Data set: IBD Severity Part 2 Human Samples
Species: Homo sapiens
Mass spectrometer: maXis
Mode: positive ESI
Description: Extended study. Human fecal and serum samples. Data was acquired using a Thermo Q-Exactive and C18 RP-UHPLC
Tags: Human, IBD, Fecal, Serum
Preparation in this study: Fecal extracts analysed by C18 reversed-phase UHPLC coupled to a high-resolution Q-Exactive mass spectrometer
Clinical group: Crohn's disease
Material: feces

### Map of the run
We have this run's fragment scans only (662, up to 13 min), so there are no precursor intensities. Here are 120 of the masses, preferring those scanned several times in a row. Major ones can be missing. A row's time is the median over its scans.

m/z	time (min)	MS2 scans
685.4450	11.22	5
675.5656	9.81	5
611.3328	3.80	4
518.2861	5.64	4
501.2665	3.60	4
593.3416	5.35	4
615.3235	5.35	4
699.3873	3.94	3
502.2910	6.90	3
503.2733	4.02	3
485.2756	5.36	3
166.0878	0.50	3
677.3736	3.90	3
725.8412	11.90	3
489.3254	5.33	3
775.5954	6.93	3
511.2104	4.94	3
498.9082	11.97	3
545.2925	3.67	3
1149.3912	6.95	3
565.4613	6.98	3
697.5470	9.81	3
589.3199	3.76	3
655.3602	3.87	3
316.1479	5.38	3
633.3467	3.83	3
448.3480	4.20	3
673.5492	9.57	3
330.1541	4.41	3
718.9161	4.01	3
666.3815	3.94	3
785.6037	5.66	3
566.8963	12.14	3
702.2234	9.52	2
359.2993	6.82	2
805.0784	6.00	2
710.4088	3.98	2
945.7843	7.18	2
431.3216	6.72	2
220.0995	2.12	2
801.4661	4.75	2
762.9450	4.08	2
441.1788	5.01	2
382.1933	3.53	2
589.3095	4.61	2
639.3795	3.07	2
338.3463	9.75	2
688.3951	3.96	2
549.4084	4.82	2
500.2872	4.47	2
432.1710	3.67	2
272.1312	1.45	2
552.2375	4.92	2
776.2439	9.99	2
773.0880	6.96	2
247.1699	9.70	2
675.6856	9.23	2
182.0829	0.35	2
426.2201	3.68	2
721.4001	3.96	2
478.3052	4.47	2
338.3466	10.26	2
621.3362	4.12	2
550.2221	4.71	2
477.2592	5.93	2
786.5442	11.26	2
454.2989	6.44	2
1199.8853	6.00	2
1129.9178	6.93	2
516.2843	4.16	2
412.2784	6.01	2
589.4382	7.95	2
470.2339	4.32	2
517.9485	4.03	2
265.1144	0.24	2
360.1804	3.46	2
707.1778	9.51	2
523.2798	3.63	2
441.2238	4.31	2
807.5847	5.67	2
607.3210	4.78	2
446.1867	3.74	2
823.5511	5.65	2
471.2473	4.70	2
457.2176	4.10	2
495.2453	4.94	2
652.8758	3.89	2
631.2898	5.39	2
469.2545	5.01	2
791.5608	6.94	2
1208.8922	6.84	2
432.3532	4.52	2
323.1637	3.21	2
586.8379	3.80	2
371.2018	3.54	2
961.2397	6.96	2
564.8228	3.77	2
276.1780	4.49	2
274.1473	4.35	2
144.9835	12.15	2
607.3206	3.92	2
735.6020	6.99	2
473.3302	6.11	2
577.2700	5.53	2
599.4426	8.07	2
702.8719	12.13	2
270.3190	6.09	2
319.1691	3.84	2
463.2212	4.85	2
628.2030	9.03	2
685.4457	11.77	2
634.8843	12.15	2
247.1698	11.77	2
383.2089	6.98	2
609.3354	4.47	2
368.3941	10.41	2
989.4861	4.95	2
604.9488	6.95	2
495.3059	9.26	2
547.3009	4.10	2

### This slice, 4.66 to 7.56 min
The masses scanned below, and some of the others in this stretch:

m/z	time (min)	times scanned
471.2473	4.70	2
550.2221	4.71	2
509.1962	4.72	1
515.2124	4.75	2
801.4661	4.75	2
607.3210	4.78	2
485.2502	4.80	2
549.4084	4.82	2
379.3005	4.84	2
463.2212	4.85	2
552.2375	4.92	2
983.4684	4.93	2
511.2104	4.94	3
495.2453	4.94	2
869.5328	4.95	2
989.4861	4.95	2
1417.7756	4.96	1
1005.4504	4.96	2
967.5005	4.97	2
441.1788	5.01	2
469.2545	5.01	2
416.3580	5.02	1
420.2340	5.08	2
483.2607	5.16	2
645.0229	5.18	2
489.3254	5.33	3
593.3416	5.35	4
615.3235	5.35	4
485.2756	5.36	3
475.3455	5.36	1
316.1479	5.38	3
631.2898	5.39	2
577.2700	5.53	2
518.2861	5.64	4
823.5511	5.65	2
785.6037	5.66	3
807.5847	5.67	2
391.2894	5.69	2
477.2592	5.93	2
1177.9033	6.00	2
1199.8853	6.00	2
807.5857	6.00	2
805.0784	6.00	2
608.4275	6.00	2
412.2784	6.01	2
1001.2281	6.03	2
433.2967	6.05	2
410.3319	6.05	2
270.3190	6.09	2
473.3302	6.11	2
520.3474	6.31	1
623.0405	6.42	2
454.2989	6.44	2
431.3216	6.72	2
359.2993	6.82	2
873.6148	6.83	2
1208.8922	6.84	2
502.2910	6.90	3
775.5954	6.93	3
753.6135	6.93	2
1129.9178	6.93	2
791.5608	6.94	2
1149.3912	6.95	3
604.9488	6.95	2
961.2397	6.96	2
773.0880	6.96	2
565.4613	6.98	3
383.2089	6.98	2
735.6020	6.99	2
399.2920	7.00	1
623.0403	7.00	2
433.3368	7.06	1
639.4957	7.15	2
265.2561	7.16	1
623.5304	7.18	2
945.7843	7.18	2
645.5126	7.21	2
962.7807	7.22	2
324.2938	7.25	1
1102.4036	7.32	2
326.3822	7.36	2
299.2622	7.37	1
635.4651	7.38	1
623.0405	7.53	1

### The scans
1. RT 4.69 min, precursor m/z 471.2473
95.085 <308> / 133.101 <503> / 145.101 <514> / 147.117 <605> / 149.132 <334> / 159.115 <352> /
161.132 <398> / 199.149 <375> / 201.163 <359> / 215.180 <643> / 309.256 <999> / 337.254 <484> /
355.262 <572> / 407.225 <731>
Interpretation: Composition C24H39O7S+; not identified further. Confidence 0.92.
Possible structures for C24H38O7S [M+H]+ (probability): CC(CCC(=O)O)C1CCC2C3CCC4CC(OS(=O)(=O)O)CCC4(C)C3CC(=O)C12C (in silico): 13%; something else: 87%
Assigned peaks: 95.085 C7H11+; 133.101 C10H13+; 145.101 C11H13+; 147.117 C11H15+; 149.132 C11H17+; 159.115 C12H15+; 161.132 C12H17+; 201.163 C15H21+; 355.262 C21H39O2S+ (C3O5 lost); 407.225 C23H35O4S+ (CH2O2 + H2O lost)

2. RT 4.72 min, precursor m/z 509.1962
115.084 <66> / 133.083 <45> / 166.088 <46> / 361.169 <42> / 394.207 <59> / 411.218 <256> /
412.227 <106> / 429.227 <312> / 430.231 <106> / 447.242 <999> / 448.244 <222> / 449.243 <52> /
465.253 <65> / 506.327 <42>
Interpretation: Best ion formula, uncertain: C24H38KO7S+. This ion alone may not settle the call. Some main peaks are unassigned, so the spectrum may be mixed.

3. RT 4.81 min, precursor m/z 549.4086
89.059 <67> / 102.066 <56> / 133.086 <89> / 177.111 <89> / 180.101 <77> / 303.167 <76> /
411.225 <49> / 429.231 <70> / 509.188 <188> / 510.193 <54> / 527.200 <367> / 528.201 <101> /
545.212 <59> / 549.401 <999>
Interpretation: Best ion formula, uncertain: C30H53N4O5+. A better scan would help confirm this.

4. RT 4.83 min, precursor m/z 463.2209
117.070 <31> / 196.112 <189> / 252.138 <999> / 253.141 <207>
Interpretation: Likely desmethyl loperamide, CNC(=O)C(CCN1CCC(O)(c2ccc(Cl)cc2)CC1)(c1ccccc1)c1ccccc1 (C28H31ClN2O2, [M+H]+). A better scan would help confirm this. Confidence 0.82.
Possible structures for C28H31ClN2O2 [M+H]+ (probability): desmethyl loperamide, CNC(=O)C(CCN1CCC(O)(c2ccc(Cl)cc2)CC1)(c1ccccc1)c1ccccc1: 82%; something else: 18%
Assigned peaks: 196.112 C14H14N+; 252.138 C17H18NO+

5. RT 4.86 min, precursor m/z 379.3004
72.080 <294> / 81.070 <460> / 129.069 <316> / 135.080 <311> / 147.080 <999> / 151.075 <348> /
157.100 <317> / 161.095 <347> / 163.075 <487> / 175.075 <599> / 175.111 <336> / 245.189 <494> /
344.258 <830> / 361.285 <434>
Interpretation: Best ion formula, uncertain: C22H39N2O3+. Confidence 0.54.
Assigned peaks: 72.080 C4H10N+; 81.070 C6H9+; 129.069 C10H9+; 135.080 C9H11O+; 147.080 C10H11O+; 151.075 C9H11O2+; 157.100 C12H13+; 161.095 C11H13O+; 163.075 C10H11O2+; 175.075 C11H11O2+; 175.111 C12H15O+; 245.189 C17H25O+ (C5H14N2O2 lost); 344.258 C22H34NO2+ (H2O + NH3 lost); 361.285 C22H37N2O2+ (H2O lost)

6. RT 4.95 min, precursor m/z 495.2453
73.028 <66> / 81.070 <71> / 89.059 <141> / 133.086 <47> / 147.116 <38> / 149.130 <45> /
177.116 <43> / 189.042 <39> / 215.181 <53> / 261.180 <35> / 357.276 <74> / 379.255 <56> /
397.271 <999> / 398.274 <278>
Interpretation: Best ion formula, uncertain: C24H40NaO7S+. A better scan would help confirm this. Confidence 0.77.
Assigned peaks: 73.028 C3H5O2+; 81.070 C6H9+; 215.181 C13H27S+; 357.276 C22H38NaO2+ (C2H2O5S lost); 397.271 C24H38NaO3+ (H2O4S lost)

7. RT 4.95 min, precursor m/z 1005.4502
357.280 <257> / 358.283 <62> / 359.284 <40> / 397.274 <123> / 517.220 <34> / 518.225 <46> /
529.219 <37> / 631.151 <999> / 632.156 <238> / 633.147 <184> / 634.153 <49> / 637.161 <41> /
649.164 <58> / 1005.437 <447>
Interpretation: Composition C48H79KNaO14S2+; not identified further. This ion alone may not settle the call. Confidence 0.96.

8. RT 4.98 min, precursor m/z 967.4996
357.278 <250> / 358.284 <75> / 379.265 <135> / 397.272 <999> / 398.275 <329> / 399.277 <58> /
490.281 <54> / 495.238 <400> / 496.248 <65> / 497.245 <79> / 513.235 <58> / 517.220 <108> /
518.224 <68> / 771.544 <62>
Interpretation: Composition C48H80NaO14S2+; not identified further. Confidence 1.00.
Possible structures for C24H40O7S [2M+Na]+ (probability): CC(CCC(=O)O)C1CCC2C3CCC4CC(OS(=O)(=O)O)CCC4(C)C3CC(O)C12C: 17%; Ursodeoxycholic acid 3-sulfate, CC(CCC(=O)O)C1CCC2C3C(O)CC4CC(OS(=O)(=O)O)CCC4(C)C3CCC12C: 4%; something else: 79%

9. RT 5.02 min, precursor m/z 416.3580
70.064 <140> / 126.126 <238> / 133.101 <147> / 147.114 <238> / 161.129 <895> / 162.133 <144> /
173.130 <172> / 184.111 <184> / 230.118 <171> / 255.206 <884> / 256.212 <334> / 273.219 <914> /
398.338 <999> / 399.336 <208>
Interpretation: Likely Tomatidine, CC1CCC2(NC1)OC1CC3C4CCC5CC(O)CCC5(C)C4CCC3(C)C1C2C (C27H45NO2, [M+H]+). Confidence 0.87. Likely class: Steroids and steroid derivatives.
Possible structures for C27H45NO2 [M+H]+ (probability): Tomatidine, CC1CCC2(NC1)OC1CC3C4CCC5CC(O)CCC5(C)C4CCC3(C)C1C2C: 87%; something else: 13%
Assigned peaks: 70.064 C4H8N+; 126.126 C8H16N+; 133.101 C10H13+; 147.114 C11H15+; 173.130 C13H17+; 184.111 C13H14N+; 255.206 C19H27+ (C8H19NO2 lost); 273.219 C19H29O+ (C8H17NO lost); 398.338 C27H44NO+ (H2O lost)

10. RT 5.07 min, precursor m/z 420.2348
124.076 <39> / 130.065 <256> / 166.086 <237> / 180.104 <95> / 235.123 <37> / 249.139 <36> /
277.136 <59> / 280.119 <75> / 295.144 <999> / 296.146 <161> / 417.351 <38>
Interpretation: Best ion formula, uncertain: C25H30N3O3+. Confidence 0.61.
Assigned peaks: 130.065 C9H8N+; 166.086 C9H12NO2+

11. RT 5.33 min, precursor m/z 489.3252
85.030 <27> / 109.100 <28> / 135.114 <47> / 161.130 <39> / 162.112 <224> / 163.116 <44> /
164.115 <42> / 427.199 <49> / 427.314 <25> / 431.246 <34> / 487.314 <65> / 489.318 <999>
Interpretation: Best ion formula, uncertain: C27H46NaO6+. A better scan would help confirm this.

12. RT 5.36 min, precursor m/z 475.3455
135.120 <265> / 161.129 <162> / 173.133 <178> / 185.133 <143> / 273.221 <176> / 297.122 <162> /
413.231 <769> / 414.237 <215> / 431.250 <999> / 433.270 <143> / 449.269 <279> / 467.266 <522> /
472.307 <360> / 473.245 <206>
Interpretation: Best ion formula, uncertain: C27H48NaO5+. This ion alone may not settle the call.

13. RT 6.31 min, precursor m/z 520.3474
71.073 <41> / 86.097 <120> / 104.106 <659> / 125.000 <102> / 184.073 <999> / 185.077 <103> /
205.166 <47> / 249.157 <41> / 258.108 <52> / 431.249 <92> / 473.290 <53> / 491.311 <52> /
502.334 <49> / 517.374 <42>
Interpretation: Likely formula C26H50NO7P ([M+H]+, ion C26H51NO7P+). Confidence 0.95. Likely class: Glycerophospholipids.
Assigned peaks: 86.097 C5H12N+; 104.106 C5H14NO+; 125.000 C2H6O4P+; 258.108 C8H21NO6P+; 431.249 C22H40O6P+ (C4H11NO lost); 491.311 C25H48O7P+ (CH3N lost)

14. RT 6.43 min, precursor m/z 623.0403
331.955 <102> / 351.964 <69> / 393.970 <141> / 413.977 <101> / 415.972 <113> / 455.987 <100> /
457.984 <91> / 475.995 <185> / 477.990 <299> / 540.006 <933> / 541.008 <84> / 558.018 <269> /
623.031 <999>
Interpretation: Reads as inorganic or metal-containing ion. A better scan would help confirm this. Confidence 0.75.

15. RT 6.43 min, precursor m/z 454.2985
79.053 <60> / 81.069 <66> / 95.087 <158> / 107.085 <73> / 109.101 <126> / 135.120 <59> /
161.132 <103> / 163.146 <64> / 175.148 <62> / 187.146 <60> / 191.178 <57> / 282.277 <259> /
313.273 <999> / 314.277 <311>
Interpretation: A weak lead: LPE 16:0, C21H44NO7P, [M+H]+. A better scan would help confirm this. Confidence 0.66.
Assigned peaks: 79.053 C6H7+; 81.069 C6H9+; 95.087 C7H11+; 107.085 C8H11+; 109.101 C8H13+; 161.132 C12H17+; 163.146 C12H19+; 175.148 C13H19+; 187.146 C14H19+; 191.178 C14H23+; 282.277 C18H36NO+ (C3H9O6P lost); 313.273 C19H37O3+ (C2H8NO4P lost)

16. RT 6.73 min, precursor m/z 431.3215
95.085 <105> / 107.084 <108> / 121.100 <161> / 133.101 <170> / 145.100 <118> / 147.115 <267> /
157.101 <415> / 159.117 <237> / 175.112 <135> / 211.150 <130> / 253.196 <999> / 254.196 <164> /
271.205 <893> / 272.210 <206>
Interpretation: Likely formula C27H42O4 ([M+H]+, ion C27H43O4+). Confidence 0.97.
Assigned peaks: 95.085 C7H11+; 107.084 C8H11+; 121.100 C9H13+; 133.101 C10H13+; 145.100 C11H13+; 147.115 C11H15+; 157.101 C12H13+; 159.117 C12H15+; 175.112 C12H15O+; 253.196 C19H25+ (C8H18O4 lost); 271.205 C19H27O+ (C8H16O3 lost)

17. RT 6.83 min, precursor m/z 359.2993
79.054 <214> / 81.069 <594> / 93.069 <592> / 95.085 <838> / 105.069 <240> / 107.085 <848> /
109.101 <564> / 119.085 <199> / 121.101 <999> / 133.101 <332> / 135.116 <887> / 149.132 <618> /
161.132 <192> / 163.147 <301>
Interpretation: [M+H-H2O]+ of C24H40O3; best candidate, uncertain: Lithocholic acid, CC(CCC(=O)O)C1CCC2C3CCC4CC(O)CCC4(C)C3CCC12C. Confidence 0.60.
Possible structures for C24H40O3 [M+H-H2O]+ (probability): Lithocholic acid, CC(CCC(=O)O)C1CCC2C3CCC4CC(O)CCC4(C)C3CCC12C: 60%; CC(CCC(=O)O)C1CCC2C3CCC4CCCC(O)C4(C)C3CCC12C: 4%; 7alpha-Hydroxy-5beta-cholan-24-oic Acid, CC(CCC(=O)O)C1CCC2C3C(O)CC4CCCCC4(C)C3CCC12C: 3%; something else: 33%
Assigned peaks: 79.054 C6H7+; 81.069 C6H9+; 93.069 C7H9+; 95.085 C7H11+; 105.069 C8H9+; 107.085 C8H11+; 109.101 C8H13+; 119.085 C9H11+; 121.101 C9H13+; 133.101 C10H13+; 135.116 C10H15+; 149.132 C11H17+; 161.132 C12H17+ (C12H22O2 lost); 163.147 C12H19+ (C12H20O2 lost)

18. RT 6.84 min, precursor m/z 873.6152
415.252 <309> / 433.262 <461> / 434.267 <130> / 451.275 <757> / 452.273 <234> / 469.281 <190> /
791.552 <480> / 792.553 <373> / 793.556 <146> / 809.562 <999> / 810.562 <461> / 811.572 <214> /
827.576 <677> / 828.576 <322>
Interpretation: Best ion formula, uncertain: C50H85N2O10+. This ion alone may not settle the call. Confidence 0.56.
Assigned peaks: 433.262 C31H33N2+; 452.273 C28H38NO4+; 791.552 C48H75N2O7+; 792.553 C45H78NO10+ (C5H7N lost); 827.576 C48H79N2O9+ (C2H6O lost)

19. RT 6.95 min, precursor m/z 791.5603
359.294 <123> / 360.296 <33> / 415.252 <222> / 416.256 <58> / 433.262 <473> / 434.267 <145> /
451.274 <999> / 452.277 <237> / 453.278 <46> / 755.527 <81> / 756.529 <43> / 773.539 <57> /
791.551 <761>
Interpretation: Composition C48H80KO6+; not identified further. This ion alone may not settle the call.

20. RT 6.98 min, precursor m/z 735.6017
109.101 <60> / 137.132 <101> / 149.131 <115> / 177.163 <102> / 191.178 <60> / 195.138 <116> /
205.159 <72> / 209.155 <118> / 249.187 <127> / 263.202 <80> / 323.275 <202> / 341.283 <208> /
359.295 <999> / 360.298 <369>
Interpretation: [M+H]+ of C48H78O5; a weak lead is CC(CCC(=O)OC1CCC2(C)C(CCC3C2CCC2(C)C(C(C)CCC(=O)O)CCC32)C1)C1CCC2C3CCC4CC(O)CCC4(C)C3CCC12C or something close to it. Confidence 0.51.
Possible structures for C48H78O5 [M+H]+ (probability): CC(CCC(=O)OC1CCC2(C)C(CCC3C2CCC2(C)C(C(C)CCC(=O)O)CCC32)C1)C1CCC2C3CCC4CC(O)CCC4(C)C3CCC12C: 25%; CC(CCC(=O)OC(=O)CCC(C)C1CCC2C3CCC4CC(O)CCC4(C)C3CCC12C)C1CCC2C3CCC4CC(O)CCC4(C)C3CCC12C: 4%; something else: 71%
Assigned peaks: 109.101 C8H13+; 137.132 C10H17+; 149.131 C11H17+; 177.163 C13H21+; 191.178 C14H23+; 195.138 C12H19O2+; 205.159 C14H21O+; 263.202 C17H27O2+; 323.275 C24H35+; 341.283 C24H37O+; 359.295 C24H39O2+

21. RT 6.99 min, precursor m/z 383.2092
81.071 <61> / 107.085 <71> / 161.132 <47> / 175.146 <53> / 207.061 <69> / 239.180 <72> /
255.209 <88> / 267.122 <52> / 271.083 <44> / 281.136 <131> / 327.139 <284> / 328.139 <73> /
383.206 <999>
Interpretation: Likely Tributyl citrate, CCCCOC(=O)CC(O)(CC(=O)OCCCC)C(=O)OCCCC (C18H32O7, [M+Na]+). A better scan would help confirm this. Confidence 0.81.
Possible structures for C18H32O7 [M+Na]+ (probability): Tributyl citrate, CCCCOC(=O)CC(O)(CC(=O)OCCCC)C(=O)OCCCC: 81%; tris(2-methylpropyl) 2-hydroxypropane-1,2,3-tricarboxylate, CC(C)COC(=O)CC(O)(CC(=O)OCC(C)C)C(=O)OCC(C)C: 6%; something else: 13%
Assigned peaks: 107.085 C8H11+; 161.132 C12H17+; 207.061 C9H12NaO4+ (C9H20O3 lost); 267.122 C12H20NaO5+ (C6H12O2 lost); 327.139 C14H24NaO7+ (C4H8 lost); 383.206 C18H32NaO7+ (precursor)

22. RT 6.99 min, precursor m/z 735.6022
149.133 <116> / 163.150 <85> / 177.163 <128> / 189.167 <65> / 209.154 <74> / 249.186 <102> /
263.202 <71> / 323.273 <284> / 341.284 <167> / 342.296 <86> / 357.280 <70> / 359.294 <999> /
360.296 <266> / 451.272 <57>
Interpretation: [M+H]+ of C48H78O5; a weak lead is CC(CCC(=O)OC1CCC2(C)C(CCC3C2CCC2(C)C(C(C)CCC(=O)O)CCC32)C1)C1CCC2C3CCC4CC(O)CCC4(C)C3CCC12C or something close to it. Confidence 0.51.
Possible structures for C48H78O5 [M+H]+ (probability): CC(CCC(=O)OC1CCC2(C)C(CCC3C2CCC2(C)C(C(C)CCC(=O)O)CCC32)C1)C1CCC2C3CCC4CC(O)CCC4(C)C3CCC12C: 25%; CC(CCC(=O)OC(=O)CCC(C)C1CCC2C3CCC4CC(O)CCC4(C)C3CCC12C)C1CCC2C3CCC4CC(O)CCC4(C)C3CCC12C: 4%; something else: 71%
Assigned peaks: 149.133 C11H17+; 177.163 C13H21+; 209.154 C13H21O2+; 249.186 C16H25O2+; 323.273 C24H35+; 341.284 C24H37O+; 357.280 C24H37O2+; 359.294 C24H39O2+

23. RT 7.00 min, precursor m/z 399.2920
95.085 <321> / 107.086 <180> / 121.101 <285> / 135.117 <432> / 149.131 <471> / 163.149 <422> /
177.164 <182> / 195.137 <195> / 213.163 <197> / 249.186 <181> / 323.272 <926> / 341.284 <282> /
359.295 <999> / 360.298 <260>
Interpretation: Likely Lithocholic acid, CC(CCC(=O)O)C1CCC2C3CCC4CC(O)CCC4(C)C3CCC12C or a close isomer (C24H40O3, [M+Na]+). Confidence 0.89. Likely class: Steroids and steroid derivatives.
Possible structures for C24H40O3 [M+Na]+ (probability): Lithocholic acid, CC(CCC(=O)O)C1CCC2C3CCC4CC(O)CCC4(C)C3CCC12C: 50%; CC(CCC(=O)O)C1CCC2C3CCC4CCCCC4(C)C3C(O)CC12C: 10%; 7alpha-Hydroxy-5beta-cholan-24-oic Acid, CC(CCC(=O)O)C1CCC2C3C(O)CC4CCCCC4(C)C3CCC12C: 9%; CC(CCC(=O)O)C1CCC2C3CC(O)C4CCCCC4(C)C3CCC12C: 4%; CC(CCC(=O)O)C1CCC2C3CCC4CC(O)CCC4C3CCCC12C: 4%; something else: 23%
Assigned peaks: 95.085 C7H11+; 107.086 C8H11+; 121.101 C9H13+; 135.117 C10H15+; 163.149 C12H19+; 177.164 C13H21+; 195.137 C12H19O2+; 213.163 C16H21+; 249.186 C16H25O2+ (C8H15NaO lost); 359.295 C24H39O2+ (HNaO lost)

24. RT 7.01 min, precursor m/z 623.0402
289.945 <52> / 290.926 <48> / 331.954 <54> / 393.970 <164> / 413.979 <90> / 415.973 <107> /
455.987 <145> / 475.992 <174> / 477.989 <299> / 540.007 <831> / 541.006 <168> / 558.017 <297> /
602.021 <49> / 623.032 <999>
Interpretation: Reads as inorganic or metal-containing ion. A better scan would help confirm this. Confidence 0.76.

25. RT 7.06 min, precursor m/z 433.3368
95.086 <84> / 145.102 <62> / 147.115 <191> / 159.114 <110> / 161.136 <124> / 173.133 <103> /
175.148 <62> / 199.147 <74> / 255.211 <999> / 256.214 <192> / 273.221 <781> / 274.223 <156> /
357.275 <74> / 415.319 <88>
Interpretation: Likely formula C27H44O4 ([M+H]+, ion C27H45O4+). Confidence 0.96.
Assigned peaks: 95.086 C7H11+; 145.102 C11H13+; 147.115 C11H15+; 159.114 C12H15+; 173.133 C13H17+; 175.148 C13H19+; 199.147 C15H19+; 255.211 C19H27+ (C8H18O4 lost); 273.221 C19H29O+ (C8H16O3 lost); 357.275 C24H37O2+ (C3H8O2 lost); 415.319 C27H43O3+ (H2O lost)

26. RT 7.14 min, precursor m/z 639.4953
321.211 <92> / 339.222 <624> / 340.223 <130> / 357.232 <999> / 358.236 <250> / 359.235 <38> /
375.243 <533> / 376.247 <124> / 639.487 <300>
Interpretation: Best ion formula, uncertain: C36H67N2O7+. This spectrum alone may not be enough to confirm it.

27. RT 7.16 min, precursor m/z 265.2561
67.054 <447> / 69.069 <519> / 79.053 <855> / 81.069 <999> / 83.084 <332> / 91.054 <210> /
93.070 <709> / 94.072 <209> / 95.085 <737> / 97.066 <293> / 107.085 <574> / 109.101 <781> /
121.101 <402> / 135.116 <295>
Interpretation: Best ion formula, uncertain: C18H33O+. This ion alone may not settle the call. Confidence 0.62.
Assigned peaks: 67.054 C5H7+ (C13H26O lost); 69.069 C5H9+ (C13H24O lost); 79.053 C6H7+ (C12H26O lost); 81.069 C6H9+ (C12H24O lost); 83.084 C6H11+ (C12H22O lost); 91.054 C7H7+; 93.070 C7H9+ (C11H24O lost); 95.085 C7H11+ (C11H22O lost); 97.066 C6H9O+ (C12H24 lost); 107.085 C8H11+ (C10H22O lost); 109.101 C8H13+ (C10H20O lost); 121.101 C9H13+ (C9H20O lost); 135.116 C10H15+ (C8H18O lost)

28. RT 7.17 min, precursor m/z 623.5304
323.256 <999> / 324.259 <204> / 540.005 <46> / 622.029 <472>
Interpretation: Best ion formula, uncertain: C36H72NaO6+. A better scan would help confirm this. Confidence 0.85.

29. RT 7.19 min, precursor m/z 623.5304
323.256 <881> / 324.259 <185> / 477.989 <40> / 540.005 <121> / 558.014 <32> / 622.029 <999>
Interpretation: Composition C36H72NaO6+; not identified further. A better scan would help confirm this. Some main peaks are unassigned, so the spectrum may be mixed.

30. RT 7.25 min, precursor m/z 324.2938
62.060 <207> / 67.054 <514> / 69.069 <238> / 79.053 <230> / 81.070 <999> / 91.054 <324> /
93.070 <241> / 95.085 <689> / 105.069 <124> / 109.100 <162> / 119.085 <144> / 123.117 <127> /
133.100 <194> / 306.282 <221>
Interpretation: Best ion formula, uncertain: C20H38NO2+. A better scan would help confirm this. Confidence 0.82.
Assigned peaks: 67.054 C5H7+; 69.069 C5H9+; 79.053 C6H7+; 81.070 C6H9+; 91.054 C7H7+; 93.070 C7H9+; 95.085 C7H11+; 105.069 C8H9+; 109.100 C8H13+; 119.085 C9H11+; 123.117 C9H15+; 133.100 C10H13+

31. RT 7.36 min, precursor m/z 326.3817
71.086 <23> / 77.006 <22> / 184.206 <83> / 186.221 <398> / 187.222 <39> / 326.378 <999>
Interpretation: [M]+ of C22H48N; a weak lead is Didecyl-dimethylammonium, CCCCCCCCCC[N+](C)(C)CCCCCCCCCC or something close to it. A better scan would help confirm this. Confidence 0.53.
Assigned peaks: 71.086 C5H11+; 184.206 C12H26N+ (C10H22 lost); 186.221 C12H28N+ (C10H20 lost); 326.378 C22H48N+ (precursor)

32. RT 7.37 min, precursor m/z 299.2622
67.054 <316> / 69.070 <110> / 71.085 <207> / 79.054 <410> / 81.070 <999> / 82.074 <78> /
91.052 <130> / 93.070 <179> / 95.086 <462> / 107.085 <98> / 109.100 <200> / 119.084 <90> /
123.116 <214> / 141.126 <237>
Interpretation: A weak lead: FA 18:1;O, C18H34O3, [M+H]+. Confidence 0.55.
Assigned peaks: 67.054 C5H7+; 69.070 C5H9+; 71.085 C5H11+; 79.054 C6H7+; 81.070 C6H9+; 91.052 C7H7+; 93.070 C7H9+; 95.086 C7H11+; 107.085 C8H11+; 109.100 C8H13+ (C10H22O3 lost); 119.084 C9H11+; 123.116 C9H15+ (C9H20O3 lost); 141.126 C9H17O+ (C9H18O2 lost)

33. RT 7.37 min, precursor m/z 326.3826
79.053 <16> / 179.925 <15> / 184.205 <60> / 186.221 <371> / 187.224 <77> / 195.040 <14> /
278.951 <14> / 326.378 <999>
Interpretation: [M]+ of C22H48N; a weak lead is Didecyl-dimethylammonium, CCCCCCCCCC[N+](C)(C)CCCCCCCCCC or something close to it. A better scan would help confirm this. Confidence 0.55.
Possible structures for C22H48N [M]+ (probability): Didecyl-dimethylammonium, CCCCCCCCCC[N+](C)(C)CCCCCCCCCC: 44%; something else: 56%
Assigned peaks: 184.205 C12H26N+ (C10H22 lost); 186.221 C12H28N+ (C10H20 lost); 326.378 C22H48N+ (precursor)

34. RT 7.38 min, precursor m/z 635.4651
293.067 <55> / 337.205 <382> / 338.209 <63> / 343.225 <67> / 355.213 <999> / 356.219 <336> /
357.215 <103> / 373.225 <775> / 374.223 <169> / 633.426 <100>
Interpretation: Best ion formula, uncertain: C36H68KO6+. This ion alone may not settle the call.

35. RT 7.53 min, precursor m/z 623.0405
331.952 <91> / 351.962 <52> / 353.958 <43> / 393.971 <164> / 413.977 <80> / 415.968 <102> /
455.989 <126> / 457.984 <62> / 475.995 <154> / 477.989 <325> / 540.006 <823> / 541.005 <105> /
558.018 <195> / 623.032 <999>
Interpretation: Reads as inorganic or metal-containing ion. A better scan would help confirm this. Confidence 0.77.

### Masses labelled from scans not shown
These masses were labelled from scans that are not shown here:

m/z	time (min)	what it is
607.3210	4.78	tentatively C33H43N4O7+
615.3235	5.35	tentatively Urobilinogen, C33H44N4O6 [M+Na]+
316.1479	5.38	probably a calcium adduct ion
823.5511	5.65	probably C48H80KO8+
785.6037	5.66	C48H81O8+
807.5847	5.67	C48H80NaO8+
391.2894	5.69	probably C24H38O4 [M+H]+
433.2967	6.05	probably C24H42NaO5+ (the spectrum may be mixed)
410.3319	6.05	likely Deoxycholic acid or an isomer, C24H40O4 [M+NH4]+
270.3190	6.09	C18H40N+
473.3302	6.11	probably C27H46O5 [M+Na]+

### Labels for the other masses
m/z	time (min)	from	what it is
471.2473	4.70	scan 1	C24H39O7S+
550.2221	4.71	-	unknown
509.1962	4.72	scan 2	tentatively C24H38KO7S+ (the spectrum may be mixed)
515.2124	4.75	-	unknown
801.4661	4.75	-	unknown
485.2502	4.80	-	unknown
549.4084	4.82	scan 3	tentatively C30H53N4O5+
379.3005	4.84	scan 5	tentatively C22H39N2O3+
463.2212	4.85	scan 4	likely desmethyl loperamide, C28H31ClN2O2 [M+H]+
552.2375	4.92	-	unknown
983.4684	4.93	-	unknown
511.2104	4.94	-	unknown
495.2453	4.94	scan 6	tentatively C24H40NaO7S+
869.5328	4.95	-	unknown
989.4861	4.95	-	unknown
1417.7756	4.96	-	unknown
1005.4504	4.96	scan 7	probably C48H79KNaO14S2+
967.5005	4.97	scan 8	C48H80NaO14S2+
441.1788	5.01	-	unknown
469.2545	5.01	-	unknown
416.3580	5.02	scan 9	likely Tomatidine, C27H45NO2 [M+H]+
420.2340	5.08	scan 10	tentatively C25H30N3O3+
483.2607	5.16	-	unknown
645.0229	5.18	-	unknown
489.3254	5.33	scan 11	tentatively C27H46NaO6+
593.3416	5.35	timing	probably [M+H]+ of the molecule that gives 615.3235 (tentatively Urobilinogen)
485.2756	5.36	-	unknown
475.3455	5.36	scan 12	tentatively C27H48NaO5+
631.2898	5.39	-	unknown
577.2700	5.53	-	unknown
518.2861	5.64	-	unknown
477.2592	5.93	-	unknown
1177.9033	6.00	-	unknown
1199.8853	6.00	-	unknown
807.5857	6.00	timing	probably [2M+Na]+ of the molecule that gives 410.3319 (likely Deoxycholic acid or an isomer)
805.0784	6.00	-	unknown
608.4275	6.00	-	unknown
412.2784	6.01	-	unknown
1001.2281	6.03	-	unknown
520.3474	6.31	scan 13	probably C26H50NO7P [M+H]+
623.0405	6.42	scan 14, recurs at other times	probably an inorganic or metal-containing ion (perhaps background, or a peak's tail)
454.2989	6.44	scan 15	tentatively LPE 16:0, C21H44NO7P [M+H]+
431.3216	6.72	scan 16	probably C27H42O4 [M+H]+
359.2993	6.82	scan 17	tentatively Lithocholic acid, C24H40O3 [M+H-H2O]+
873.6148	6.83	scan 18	tentatively C50H85N2O10+
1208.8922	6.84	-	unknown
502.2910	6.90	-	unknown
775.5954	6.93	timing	probably [2M+Na]+ of the molecule that gives 399.2920 (likely Lithocholic acid or an isomer)
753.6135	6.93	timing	probably [2M+H]+ of the molecule that gives 399.2920 (likely Lithocholic acid or an isomer)
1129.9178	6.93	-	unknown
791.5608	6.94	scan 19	probably C48H80KO6+
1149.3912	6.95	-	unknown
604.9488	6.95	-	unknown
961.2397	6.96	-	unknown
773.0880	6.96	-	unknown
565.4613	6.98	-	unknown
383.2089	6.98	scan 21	likely Tributyl citrate, C18H32O7 [M+Na]+, usually a lab contaminant
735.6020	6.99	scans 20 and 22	tentatively CC(CCC(=O)OC1CCC2(C)C(CCC3C2CCC2(C)C(C(C)CCC(=O)O)CCC32)C1)C1CCC2C3CCC4CC(O)CCC4(C)C3CCC12C or an isomer, C48H78O5 [M+H]+
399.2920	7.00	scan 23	likely Lithocholic acid or an isomer, C24H40O3 [M+Na]+
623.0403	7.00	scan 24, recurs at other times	probably an inorganic or metal-containing ion (perhaps background, or a peak's tail)
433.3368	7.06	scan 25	probably C27H44O4 [M+H]+
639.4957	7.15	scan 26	tentatively C36H67N2O7+
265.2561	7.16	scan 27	tentatively C18H33O+
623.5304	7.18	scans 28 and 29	tentatively C36H72NaO6+
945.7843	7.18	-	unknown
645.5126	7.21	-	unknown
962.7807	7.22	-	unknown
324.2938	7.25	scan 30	tentatively C20H38NO2+
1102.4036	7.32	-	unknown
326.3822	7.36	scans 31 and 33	tentatively Didecyl-dimethylammonium or an isomer, C22H48N [M]+, usually a lab contaminant
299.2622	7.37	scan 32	tentatively FA 18:1;O, C18H34O3 [M+H]+
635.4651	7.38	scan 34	tentatively C36H68KO6+
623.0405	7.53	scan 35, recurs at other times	probably an inorganic or metal-containing ion (perhaps background, or a peak's tail)

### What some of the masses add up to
- At 5.35 min, 2 masses probably come from one molecule, tentatively Urobilinogen (C33H44N4O6): 615.3235 [M+Na]+ and 593.3416 [M+H]+.
- At 6.05 min, 2 masses probably come from one molecule, likely Deoxycholic acid or an isomer (C24H40O4): 410.3319 [M+NH4]+ and 807.5857 [2M+Na]+.
- At 7.00 min, 3 masses probably come from one molecule, likely Lithocholic acid or an isomer (C24H40O3): 399.2920 [M+Na]+, 753.6135 [2M+H]+ and 775.5954 [2M+Na]+.